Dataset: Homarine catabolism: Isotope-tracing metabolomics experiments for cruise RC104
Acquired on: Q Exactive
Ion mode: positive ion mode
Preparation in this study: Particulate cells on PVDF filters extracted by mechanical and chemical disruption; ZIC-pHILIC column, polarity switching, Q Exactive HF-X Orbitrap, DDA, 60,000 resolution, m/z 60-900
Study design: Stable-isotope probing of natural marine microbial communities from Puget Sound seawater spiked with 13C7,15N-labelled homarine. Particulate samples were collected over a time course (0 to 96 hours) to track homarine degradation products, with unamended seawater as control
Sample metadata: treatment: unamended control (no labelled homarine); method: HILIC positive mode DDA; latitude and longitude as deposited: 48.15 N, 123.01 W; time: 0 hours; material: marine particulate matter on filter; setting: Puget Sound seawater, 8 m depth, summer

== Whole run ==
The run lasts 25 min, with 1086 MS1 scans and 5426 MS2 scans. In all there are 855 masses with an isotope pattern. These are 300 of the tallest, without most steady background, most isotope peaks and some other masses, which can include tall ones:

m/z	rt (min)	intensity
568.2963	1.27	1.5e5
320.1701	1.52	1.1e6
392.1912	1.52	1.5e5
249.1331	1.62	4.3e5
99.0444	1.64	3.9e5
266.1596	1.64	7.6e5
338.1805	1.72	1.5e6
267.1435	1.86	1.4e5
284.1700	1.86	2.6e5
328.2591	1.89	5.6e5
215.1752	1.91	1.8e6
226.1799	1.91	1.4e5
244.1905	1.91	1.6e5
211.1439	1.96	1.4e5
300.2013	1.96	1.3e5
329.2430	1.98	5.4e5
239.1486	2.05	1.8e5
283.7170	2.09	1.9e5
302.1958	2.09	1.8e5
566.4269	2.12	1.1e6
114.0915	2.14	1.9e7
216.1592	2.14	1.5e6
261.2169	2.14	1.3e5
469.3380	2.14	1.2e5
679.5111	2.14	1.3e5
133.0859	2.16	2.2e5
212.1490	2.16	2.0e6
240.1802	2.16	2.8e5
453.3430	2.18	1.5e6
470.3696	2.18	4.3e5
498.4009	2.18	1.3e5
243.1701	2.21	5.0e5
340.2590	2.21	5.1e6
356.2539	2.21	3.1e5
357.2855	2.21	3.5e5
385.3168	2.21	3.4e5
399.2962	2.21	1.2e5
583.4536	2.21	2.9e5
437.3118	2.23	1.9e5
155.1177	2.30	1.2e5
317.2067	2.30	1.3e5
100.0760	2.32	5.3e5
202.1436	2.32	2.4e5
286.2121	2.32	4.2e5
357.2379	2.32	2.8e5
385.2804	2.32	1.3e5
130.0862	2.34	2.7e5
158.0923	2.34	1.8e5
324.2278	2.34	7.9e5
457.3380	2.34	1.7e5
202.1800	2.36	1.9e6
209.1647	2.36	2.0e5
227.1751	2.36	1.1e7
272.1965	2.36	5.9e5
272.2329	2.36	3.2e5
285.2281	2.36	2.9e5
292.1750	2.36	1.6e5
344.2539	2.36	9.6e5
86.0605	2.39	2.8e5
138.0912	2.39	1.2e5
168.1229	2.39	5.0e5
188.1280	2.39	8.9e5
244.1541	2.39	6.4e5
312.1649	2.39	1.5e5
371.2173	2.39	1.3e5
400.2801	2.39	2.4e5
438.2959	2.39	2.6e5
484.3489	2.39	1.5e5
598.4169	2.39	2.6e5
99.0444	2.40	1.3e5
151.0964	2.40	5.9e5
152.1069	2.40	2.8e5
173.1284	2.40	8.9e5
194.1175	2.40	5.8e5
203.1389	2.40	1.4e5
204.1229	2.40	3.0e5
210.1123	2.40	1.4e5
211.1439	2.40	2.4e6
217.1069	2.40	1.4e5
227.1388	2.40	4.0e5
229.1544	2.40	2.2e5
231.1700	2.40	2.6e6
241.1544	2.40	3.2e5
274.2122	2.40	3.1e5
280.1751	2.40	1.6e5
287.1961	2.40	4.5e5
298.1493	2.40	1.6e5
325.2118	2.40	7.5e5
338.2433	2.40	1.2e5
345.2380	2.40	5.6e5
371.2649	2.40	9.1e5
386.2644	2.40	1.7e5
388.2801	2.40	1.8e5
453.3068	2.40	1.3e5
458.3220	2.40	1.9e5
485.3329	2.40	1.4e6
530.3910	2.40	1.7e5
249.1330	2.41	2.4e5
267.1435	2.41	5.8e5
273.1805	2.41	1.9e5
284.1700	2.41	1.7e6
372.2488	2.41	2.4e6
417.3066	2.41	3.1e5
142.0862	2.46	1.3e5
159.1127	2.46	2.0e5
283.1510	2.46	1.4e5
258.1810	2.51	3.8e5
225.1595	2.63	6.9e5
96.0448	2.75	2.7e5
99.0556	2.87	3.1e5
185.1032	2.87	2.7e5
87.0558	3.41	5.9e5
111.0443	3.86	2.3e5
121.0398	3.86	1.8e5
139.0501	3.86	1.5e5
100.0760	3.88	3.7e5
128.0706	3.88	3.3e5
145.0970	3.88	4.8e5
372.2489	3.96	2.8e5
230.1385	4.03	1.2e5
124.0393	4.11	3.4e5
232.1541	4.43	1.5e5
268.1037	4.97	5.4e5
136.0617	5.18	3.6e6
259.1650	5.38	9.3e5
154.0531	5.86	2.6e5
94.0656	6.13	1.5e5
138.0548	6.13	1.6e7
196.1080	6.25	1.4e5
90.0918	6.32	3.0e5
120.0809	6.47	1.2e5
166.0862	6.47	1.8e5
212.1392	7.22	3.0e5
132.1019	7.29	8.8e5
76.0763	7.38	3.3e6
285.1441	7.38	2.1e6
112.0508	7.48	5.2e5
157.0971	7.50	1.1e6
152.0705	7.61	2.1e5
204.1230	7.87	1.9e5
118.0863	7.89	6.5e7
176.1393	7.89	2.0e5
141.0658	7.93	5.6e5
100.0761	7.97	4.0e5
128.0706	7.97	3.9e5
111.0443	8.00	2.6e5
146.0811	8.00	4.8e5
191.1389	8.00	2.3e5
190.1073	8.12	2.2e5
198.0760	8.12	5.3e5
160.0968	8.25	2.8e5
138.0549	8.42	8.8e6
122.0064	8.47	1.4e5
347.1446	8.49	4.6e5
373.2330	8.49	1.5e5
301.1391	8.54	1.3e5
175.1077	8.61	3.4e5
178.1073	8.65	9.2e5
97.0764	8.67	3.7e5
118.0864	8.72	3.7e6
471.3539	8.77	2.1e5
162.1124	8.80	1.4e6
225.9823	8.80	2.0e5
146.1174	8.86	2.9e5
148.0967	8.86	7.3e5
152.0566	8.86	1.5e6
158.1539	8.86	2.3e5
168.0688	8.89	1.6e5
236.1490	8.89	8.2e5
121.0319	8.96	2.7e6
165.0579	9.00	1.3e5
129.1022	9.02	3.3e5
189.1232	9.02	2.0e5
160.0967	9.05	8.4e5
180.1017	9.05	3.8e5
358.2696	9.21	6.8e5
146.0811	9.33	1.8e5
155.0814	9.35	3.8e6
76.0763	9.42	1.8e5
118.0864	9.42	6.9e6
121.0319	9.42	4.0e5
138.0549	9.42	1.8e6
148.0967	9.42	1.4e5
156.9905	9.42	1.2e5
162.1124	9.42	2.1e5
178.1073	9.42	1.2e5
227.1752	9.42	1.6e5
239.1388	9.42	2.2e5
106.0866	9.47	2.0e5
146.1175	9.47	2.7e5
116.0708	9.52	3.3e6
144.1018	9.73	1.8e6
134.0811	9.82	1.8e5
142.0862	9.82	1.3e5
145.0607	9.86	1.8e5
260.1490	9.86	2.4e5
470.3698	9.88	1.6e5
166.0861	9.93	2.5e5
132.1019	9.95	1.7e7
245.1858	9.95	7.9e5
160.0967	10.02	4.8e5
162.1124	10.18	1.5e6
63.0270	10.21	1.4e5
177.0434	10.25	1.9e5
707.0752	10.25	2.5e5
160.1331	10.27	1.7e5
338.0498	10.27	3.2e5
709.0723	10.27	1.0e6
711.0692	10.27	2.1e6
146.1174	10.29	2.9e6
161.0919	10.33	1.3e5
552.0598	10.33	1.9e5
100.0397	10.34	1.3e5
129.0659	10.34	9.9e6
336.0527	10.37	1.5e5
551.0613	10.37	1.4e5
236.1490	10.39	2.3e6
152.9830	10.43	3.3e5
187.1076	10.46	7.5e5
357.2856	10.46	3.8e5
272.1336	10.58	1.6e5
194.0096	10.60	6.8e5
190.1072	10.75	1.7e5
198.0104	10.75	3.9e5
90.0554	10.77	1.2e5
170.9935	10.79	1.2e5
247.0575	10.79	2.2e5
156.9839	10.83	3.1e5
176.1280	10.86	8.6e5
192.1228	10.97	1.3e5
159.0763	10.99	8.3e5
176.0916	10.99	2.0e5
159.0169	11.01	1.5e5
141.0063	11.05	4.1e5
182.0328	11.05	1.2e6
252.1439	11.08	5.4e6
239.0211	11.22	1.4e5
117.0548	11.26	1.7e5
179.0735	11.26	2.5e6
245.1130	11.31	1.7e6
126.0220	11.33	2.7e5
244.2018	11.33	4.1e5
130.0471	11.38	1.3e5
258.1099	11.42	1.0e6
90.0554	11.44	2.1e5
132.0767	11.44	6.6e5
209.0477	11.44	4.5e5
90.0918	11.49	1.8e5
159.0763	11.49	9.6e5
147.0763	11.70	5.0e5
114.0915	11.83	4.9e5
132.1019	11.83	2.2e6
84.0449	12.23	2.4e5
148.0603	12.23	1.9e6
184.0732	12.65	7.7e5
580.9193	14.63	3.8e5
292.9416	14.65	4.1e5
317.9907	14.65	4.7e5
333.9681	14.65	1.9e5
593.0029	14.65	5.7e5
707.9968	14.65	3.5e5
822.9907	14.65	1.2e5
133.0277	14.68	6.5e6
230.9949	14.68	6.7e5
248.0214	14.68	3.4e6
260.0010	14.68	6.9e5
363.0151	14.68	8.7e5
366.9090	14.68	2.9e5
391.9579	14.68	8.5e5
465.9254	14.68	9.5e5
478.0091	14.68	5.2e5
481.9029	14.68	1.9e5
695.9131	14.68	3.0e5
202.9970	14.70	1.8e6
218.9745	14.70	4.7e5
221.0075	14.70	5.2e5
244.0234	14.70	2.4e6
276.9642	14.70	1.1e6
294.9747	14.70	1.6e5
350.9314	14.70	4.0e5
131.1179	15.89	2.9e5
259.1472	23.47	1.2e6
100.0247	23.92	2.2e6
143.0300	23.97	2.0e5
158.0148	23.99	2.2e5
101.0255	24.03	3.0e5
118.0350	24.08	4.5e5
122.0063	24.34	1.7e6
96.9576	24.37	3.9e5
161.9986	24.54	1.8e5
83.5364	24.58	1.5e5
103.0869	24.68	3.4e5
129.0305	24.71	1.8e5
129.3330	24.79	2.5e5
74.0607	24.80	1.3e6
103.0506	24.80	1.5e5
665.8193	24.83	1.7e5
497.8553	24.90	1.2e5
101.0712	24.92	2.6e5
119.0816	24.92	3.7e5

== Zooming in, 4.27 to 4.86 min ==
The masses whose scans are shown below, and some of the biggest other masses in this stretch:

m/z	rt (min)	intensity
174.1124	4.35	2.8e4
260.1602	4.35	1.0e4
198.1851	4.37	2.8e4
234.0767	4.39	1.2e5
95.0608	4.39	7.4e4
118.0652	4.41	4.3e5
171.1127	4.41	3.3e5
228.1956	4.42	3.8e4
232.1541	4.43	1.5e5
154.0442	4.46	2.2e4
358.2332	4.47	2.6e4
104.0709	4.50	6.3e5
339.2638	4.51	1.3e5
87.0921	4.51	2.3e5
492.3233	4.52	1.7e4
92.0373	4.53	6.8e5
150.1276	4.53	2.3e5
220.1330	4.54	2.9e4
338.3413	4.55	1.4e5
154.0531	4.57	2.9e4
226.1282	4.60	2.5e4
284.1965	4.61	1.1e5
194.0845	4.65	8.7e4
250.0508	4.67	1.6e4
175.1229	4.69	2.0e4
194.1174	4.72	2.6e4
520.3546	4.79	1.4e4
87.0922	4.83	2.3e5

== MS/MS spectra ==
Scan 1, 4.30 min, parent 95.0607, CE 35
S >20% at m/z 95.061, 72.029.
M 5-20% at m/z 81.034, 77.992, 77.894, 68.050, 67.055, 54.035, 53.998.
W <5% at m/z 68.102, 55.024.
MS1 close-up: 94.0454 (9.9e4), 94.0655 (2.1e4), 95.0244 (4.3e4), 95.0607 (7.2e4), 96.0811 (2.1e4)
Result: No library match. Formula: undetermined. Precursor loses HCN to 68.050. Low-mass fragments fit 68.050 C4H6N+, 67.055 C5H7+.

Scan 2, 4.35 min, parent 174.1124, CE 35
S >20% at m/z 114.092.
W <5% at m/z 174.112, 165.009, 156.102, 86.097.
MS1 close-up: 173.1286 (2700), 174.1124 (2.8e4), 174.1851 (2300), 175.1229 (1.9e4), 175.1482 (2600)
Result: Tentatively 6-Acetamidohexanoic acid, CC(=O)NCCCCCC(=O)O (C8H15NO3, [M+H]+).
Structure candidates for C8H15NO3 [M+H]+, most likely first:
- 6-Acetamidohexanoic acid, CC(=O)NCCCCCC(=O)O: 53%
- other: 47%
Peaks:
- 114.092 C6H12NO+ (C2H4O2 lost)
- 174.112 C8H16NO3+ (precursor)

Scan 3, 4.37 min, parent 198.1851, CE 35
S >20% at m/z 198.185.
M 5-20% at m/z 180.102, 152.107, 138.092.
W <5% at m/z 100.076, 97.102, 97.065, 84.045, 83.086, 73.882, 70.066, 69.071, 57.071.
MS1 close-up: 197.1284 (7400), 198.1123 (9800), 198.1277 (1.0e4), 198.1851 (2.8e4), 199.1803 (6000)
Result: Likely formula C12H23NO ([M+H]+, ion C12H24NO+). The spectrum may be mixed.

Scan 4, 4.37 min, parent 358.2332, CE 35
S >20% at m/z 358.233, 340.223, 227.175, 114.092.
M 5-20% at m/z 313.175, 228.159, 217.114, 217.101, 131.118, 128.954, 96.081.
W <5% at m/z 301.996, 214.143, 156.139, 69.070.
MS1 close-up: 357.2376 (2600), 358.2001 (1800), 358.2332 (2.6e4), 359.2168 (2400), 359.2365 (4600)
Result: Likely formula C17H31N3O5 ([M+H]+, ion C17H32N3O5+).
Structure candidates for C17H31N3O5 [M+H]+, most likely first:
- NC(=O)CCCCCNC(=O)CCCCCNC(=O)CCCC(=O)O (in silico): 16%
- other: 84%
Peaks:
- 69.070 C5H9+
- 96.081 C6H10N+
- 114.092 C6H12NO+
- 131.118 C6H15N2O+
- 214.143 C11H20NO3+
- 227.175 C12H23N2O2+
- 228.159 C12H22NO3+
- 358.233 C17H32N3O5+ (precursor)

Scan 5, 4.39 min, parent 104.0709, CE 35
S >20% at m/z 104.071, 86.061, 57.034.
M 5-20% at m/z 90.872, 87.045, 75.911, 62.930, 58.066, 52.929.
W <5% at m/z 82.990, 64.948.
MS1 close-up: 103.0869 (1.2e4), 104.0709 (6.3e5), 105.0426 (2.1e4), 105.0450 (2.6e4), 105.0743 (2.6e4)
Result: [M+H]+ of C4H9NO2, probably 3-aminoisobutanoic acid, CC(CN)C(=O)O.
Structure candidates for C4H9NO2 [M+H]+, most likely first:
- 3-aminoisobutanoic acid, CC(CN)C(=O)O: 78%
- other: 22%
Peaks:
- 57.034 C3H5O+ (CH5NO lost)
- 58.066 C3H8N+ (CH2O2 lost)
- 86.061 C4H8NO+ (H2O lost)
- 87.045 C4H7O2+ (NH3 lost)
- 104.071 C4H10NO2+ (precursor)

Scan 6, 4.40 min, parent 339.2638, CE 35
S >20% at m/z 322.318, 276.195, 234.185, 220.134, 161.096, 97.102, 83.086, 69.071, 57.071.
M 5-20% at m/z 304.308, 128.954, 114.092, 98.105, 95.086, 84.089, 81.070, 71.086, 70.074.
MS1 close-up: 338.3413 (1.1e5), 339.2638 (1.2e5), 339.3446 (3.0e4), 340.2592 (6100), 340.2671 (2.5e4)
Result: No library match. Formula: undetermined. Low-mass fragments fit 114.092 C6H12NO+, 97.102 C7H13+, 95.086 C7H11+, 83.086 C6H11+, 81.070 C6H9+, 71.086 C5H11+.

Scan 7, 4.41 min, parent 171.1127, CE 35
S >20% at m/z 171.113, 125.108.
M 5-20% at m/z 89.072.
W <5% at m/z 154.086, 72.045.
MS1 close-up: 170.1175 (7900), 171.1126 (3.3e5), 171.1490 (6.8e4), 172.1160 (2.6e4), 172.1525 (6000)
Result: Likely formula C8H14N2O2 ([M+H]+, ion C8H15N2O2+).
Peaks:
- 72.045 C3H6NO+ (C5H9NO lost)
- 89.072 C3H9N2O+ (C5H6O lost)
- 125.108 C7H13N2+ (CH2O2 lost)
- 171.113 C8H15N2O2+ (precursor)

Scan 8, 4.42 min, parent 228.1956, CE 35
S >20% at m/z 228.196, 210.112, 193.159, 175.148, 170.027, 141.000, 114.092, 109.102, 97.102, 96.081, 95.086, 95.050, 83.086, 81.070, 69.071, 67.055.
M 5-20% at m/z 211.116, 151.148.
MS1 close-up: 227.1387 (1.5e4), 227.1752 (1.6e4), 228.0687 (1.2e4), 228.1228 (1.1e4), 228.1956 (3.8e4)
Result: Likely formula C13H25NO2 ([M+H]+, ion C13H26NO2+).
Structure candidates for C13H25NO2 [M+H]+, most likely first:
- 13-aminotridec-8-enoic acid, NCCCCC=CCCCCCCC(=O)O: 33%
- other: 67%
Peaks:
- 67.055 C5H7+
- 69.071 C5H9+
- 81.070 C6H9+
- 83.086 C6H11+
- 95.050 C6H7O+
- 95.086 C7H11+
- 96.081 C6H10N+
- 97.102 C7H13+
- 109.102 C8H13+
- 114.092 C6H12NO+
- 151.148 C11H19+ (C2H7NO2 lost)
- 175.148 C13H19+ (2 H2O + NH3 lost)
- 193.159 C13H21O+ (H2O + NH3 lost)
- 228.196 C13H26NO2+ (precursor)

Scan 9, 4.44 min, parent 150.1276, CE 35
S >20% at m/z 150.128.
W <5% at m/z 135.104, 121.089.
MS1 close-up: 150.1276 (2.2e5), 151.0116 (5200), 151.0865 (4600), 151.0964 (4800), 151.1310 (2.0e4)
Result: Ion formula C10H16N+; adduct and structure open.
Peaks:
- 121.089 C8H11N+•
- 135.104 C9H13N+•
- 150.128 C10H16N+ (precursor)

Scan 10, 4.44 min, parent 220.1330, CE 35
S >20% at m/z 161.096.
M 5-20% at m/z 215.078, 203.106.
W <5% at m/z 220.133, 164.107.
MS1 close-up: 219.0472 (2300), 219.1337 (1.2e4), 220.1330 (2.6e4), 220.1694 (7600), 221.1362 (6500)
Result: Ion formula C13H18NO2+; adduct and structure open.
Peaks:
- 161.096 C11H13O+ (C2H5NO lost)
- 164.107 C10H14NO+ (C3H4O lost)
- 203.106 C13H15O2+ (NH3 lost)
- 220.133 C13H18NO2+ (precursor)

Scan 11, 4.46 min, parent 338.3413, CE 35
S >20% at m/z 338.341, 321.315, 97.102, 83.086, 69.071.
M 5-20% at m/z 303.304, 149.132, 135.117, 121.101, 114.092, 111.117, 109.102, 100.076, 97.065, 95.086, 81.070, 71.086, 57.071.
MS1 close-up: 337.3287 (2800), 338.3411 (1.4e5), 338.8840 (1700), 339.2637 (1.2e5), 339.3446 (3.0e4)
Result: Likely formula C22H43NO ([M+H]+, ion C22H44NO+).
Peaks:
- 57.071 C4H9+
- 69.071 C5H9+
- 71.086 C5H11+
- 81.070 C6H9+
- 83.086 C6H11+
- 95.086 C7H11+
- 97.065 C6H9O+
- 97.102 C7H13+
- 100.076 C5H10NO+
- 109.102 C8H13+
- 111.117 C8H15+
- 114.092 C6H12NO+
- 121.101 C9H13+
- 135.117 C10H15+
- 149.132 C11H17+
- 338.341 C22H44NO+ (precursor)

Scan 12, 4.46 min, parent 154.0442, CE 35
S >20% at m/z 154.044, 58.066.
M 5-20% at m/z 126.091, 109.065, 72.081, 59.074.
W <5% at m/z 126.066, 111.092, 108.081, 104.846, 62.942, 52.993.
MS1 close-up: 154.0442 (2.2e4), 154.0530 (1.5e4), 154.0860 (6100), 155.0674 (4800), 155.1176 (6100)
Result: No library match. Formula: undetermined. Low-mass fragments fit 109.065 C7H9O+. The spectrum may be mixed.

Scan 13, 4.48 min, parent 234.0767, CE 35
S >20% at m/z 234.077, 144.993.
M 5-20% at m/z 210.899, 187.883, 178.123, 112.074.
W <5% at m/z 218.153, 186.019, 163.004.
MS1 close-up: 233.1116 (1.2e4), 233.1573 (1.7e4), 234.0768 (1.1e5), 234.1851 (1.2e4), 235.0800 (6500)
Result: Tentatively C[N+](C)(CCO)CCCS(=O)(=O)[O-] (C7H17NO4S, [M+Na]+).
Structure candidates for C7H17NO4S [M+Na]+, most likely first:
- C[N+](C)(CCO)CCCS(=O)(=O)[O-]: 54%
- other: 46%
Peaks:
- 112.074 C4H11NNaO+
- 144.993 C3H6NaO3S+ (C4H11NO lost)
- 163.004 C3H8NaO4S+ (C4H9N lost)
- 234.077 C7H17NNaO4S+ (precursor)

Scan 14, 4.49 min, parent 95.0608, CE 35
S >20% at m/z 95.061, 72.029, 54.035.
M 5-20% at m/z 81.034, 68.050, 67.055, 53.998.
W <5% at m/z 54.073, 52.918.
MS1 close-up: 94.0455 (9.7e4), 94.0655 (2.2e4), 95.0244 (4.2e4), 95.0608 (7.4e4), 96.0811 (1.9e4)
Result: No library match. Formula: undetermined. Precursor loses HCN to 68.050.

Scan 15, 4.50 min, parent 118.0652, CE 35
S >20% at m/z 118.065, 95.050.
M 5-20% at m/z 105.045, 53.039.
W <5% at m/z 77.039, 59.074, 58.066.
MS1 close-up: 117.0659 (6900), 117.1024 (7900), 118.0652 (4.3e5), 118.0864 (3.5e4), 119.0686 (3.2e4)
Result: Best ion formula, uncertain: C8H8N+.

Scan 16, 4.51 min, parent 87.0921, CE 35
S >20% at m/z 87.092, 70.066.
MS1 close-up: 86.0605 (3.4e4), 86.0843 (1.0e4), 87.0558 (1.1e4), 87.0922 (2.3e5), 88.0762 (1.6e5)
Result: Likely formula C4H10N2 ([M+H]+, ion C4H11N2+).
Structure candidates for C4H10N2 [M+H]+, most likely first:
- 2-methylprop-1-ene-1,1-diamine, CC(C)=C(N)N: 11%
- 1-imino-2-methylpropan-2-amine, CC(C)(N)C=N: 4%
- but-3-ene-1,1-diamine, C=CCC(N)N: 4%
- 2-(methylideneamino)propan-2-amine, C=NC(C)(C)N: 4%
- pyrrolidin-3-amine, NC1CCNC1: 3%
- other: 74%
Peaks:
- 70.066 C4H8N+ (NH3 lost)
- 87.092 C4H11N2+ (precursor)

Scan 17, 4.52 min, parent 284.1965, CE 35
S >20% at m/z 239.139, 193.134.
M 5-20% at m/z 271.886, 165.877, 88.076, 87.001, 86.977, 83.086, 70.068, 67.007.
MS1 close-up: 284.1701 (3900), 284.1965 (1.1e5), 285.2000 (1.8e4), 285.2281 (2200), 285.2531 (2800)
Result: Best ion formula, uncertain: C14H26N3O3+.
Peaks:
- 83.086 C6H11+
- 88.076 C4H10NO+
- 193.134 C11H17N2O+ (C3H9NO2 lost)
- 239.139 C12H19N2O3+ (C2H7N lost)

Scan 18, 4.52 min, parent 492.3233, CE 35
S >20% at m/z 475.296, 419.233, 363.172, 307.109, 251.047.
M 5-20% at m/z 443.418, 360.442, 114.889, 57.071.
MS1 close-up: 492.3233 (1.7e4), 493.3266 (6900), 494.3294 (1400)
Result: Likely formula C28H43O4P ([M+NH4]+, ion C28H47NO4P+).

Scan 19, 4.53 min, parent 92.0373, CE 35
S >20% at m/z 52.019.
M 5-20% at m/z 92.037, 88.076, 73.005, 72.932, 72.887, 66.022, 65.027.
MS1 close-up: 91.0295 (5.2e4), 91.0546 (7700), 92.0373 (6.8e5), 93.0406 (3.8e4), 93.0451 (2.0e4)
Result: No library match. Formula: undetermined. Precursor loses HCN to 65.027.

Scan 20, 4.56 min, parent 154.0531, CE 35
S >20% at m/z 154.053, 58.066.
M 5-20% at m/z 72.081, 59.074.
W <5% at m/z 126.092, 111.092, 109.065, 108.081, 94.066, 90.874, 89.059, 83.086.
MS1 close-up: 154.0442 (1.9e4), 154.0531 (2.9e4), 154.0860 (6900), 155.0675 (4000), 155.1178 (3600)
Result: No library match. Formula: undetermined. Low-mass fragments fit 72.081 C4H10N+.

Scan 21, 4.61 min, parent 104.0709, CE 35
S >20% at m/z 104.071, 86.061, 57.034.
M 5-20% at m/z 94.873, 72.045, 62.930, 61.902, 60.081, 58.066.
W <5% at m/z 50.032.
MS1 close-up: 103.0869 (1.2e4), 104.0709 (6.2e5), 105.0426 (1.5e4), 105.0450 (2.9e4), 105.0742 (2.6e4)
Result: [M+H]+ of C4H9NO2, probably 3-aminoisobutanoic acid, CC(CN)C(=O)O.
Structure candidates for C4H9NO2 [M+H]+, most likely first:
- 3-aminoisobutanoic acid, CC(CN)C(=O)O: 78%
- other: 22%
Peaks:
- 57.034 C3H5O+ (CH5NO lost)
- 58.066 C3H8N+ (CH2O2 lost)
- 60.081 C3H10N+ (CO2 lost)
- 72.045 C3H6NO+ (CH4O lost)
- 86.061 C4H8NO+ (H2O lost)
- 104.071 C4H10NO2+ (precursor)

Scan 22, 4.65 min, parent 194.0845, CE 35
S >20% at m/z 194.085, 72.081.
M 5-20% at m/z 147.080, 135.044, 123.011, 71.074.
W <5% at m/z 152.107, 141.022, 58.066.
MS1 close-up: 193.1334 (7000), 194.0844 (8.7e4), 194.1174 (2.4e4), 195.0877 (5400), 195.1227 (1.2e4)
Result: Best ion formula, uncertain: C7H16NO3S+.
Peaks:
- 58.066 C3H8N+
- 72.081 C4H10N+
- 123.011 C3H7O3S+ (C4H9N lost)
- 194.085 C7H16NO3S+ (precursor)

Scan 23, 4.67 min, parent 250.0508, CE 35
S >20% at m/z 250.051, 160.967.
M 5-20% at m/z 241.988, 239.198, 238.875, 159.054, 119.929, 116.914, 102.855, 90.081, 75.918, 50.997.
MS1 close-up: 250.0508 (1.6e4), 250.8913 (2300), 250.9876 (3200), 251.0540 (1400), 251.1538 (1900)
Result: Reads as inorganic or metal-containing ion.

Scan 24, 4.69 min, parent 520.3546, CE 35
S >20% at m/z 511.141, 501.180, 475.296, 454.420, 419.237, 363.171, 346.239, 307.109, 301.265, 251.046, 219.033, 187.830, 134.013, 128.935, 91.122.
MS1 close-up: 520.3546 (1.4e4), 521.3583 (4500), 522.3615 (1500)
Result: Best ion formula, uncertain: C30H51NO4P+. A better scan would help confirm this.

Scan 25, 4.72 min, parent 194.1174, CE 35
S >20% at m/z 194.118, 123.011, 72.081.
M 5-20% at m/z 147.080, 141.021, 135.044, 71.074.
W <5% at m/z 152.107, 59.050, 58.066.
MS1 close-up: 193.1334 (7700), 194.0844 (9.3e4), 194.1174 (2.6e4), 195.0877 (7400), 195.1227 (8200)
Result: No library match. Formula: undetermined. Low-mass fragments fit 147.080 C10H11O+, 72.081 C4H10N+. The spectrum may be mixed.

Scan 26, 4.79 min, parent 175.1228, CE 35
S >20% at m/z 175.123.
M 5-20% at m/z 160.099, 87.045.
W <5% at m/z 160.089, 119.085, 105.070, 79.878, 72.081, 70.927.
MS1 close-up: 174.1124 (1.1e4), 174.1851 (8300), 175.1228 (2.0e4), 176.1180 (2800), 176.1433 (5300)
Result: Best ion formula, uncertain: C11H15N2+.

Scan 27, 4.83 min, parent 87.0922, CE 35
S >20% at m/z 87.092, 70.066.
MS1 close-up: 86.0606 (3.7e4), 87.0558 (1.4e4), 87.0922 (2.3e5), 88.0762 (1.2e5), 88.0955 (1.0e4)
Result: Likely formula C4H10N2 ([M+H]+, ion C4H11N2+).
Structure candidates for C4H10N2 [M+H]+, most likely first:
- 2-methylprop-1-ene-1,1-diamine, CC(C)=C(N)N: 11%
- 1-imino-2-methylpropan-2-amine, CC(C)(N)C=N: 4%
- but-3-ene-1,1-diamine, C=CCC(N)N: 4%
- 2-(methylideneamino)propan-2-amine, C=NC(C)(C)N: 4%
- pyrrolidin-3-amine, NC1CCNC1: 3%
- other: 74%
Peaks:
- 70.066 C4H8N+ (NH3 lost)
- 87.092 C4H11N2+ (precursor)

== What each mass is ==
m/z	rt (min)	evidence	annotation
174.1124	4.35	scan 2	tentatively 6-Acetamidohexanoic acid, C8H15NO3 [M+H]+
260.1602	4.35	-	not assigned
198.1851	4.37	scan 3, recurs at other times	probably C12H23NO [M+H]+ (the spectrum may be mixed) (perhaps background, or a peak's tail)
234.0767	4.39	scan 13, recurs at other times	tentatively C[N+](C)(CCO)CCCS(=O)(=O)[O-], C7H17NO4S [M+Na]+, usually a lab contaminant (perhaps background, or a peak's tail)
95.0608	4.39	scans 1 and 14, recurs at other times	not assigned (perhaps background, or a peak's tail)
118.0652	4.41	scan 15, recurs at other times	tentatively C8H8N+ (perhaps background, or a peak's tail)
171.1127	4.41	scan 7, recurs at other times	probably C8H14N2O2 [M+H]+ (perhaps background, or a peak's tail)
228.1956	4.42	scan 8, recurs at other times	probably C13H25NO2 [M+H]+ (perhaps background, or a peak's tail)
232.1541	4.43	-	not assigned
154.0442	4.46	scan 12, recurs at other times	not assigned (perhaps background, or a peak's tail)
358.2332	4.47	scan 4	probably C17H31N3O5 [M+H]+
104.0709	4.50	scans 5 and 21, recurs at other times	likely 3-aminoisobutanoic acid, C4H9NO2 [M+H]+ (perhaps background, or a peak's tail)
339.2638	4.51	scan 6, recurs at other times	not assigned (perhaps background, or a peak's tail)
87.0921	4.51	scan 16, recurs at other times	probably C4H10N2 [M+H]+ (perhaps background, or a peak's tail)
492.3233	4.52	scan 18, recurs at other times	probably C28H43O4P [M+NH4]+ (perhaps background, or a peak's tail)
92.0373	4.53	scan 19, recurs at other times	not assigned (perhaps background, or a peak's tail)
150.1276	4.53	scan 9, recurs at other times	C10H16N+ (perhaps background, or a peak's tail)
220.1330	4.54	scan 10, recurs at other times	C13H18NO2+ (perhaps background, or a peak's tail)
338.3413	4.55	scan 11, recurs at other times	probably C22H43NO [M+H]+ (perhaps background, or a peak's tail)
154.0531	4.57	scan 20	not assigned
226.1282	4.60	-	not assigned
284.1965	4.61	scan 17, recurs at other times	tentatively C14H26N3O3+ (perhaps background, or a peak's tail)
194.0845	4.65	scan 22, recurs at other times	tentatively C7H16NO3S+ (perhaps background, or a peak's tail)
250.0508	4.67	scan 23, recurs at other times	probably an inorganic or metal-containing ion (perhaps background, or a peak's tail)
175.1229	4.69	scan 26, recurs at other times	tentatively C11H15N2+ (perhaps background, or a peak's tail)
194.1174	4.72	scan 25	not assigned
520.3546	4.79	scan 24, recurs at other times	tentatively C30H51NO4P+ (perhaps background, or a peak's tail)
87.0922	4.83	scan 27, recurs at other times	probably C4H10N2 [M+H]+ (perhaps background, or a peak's tail)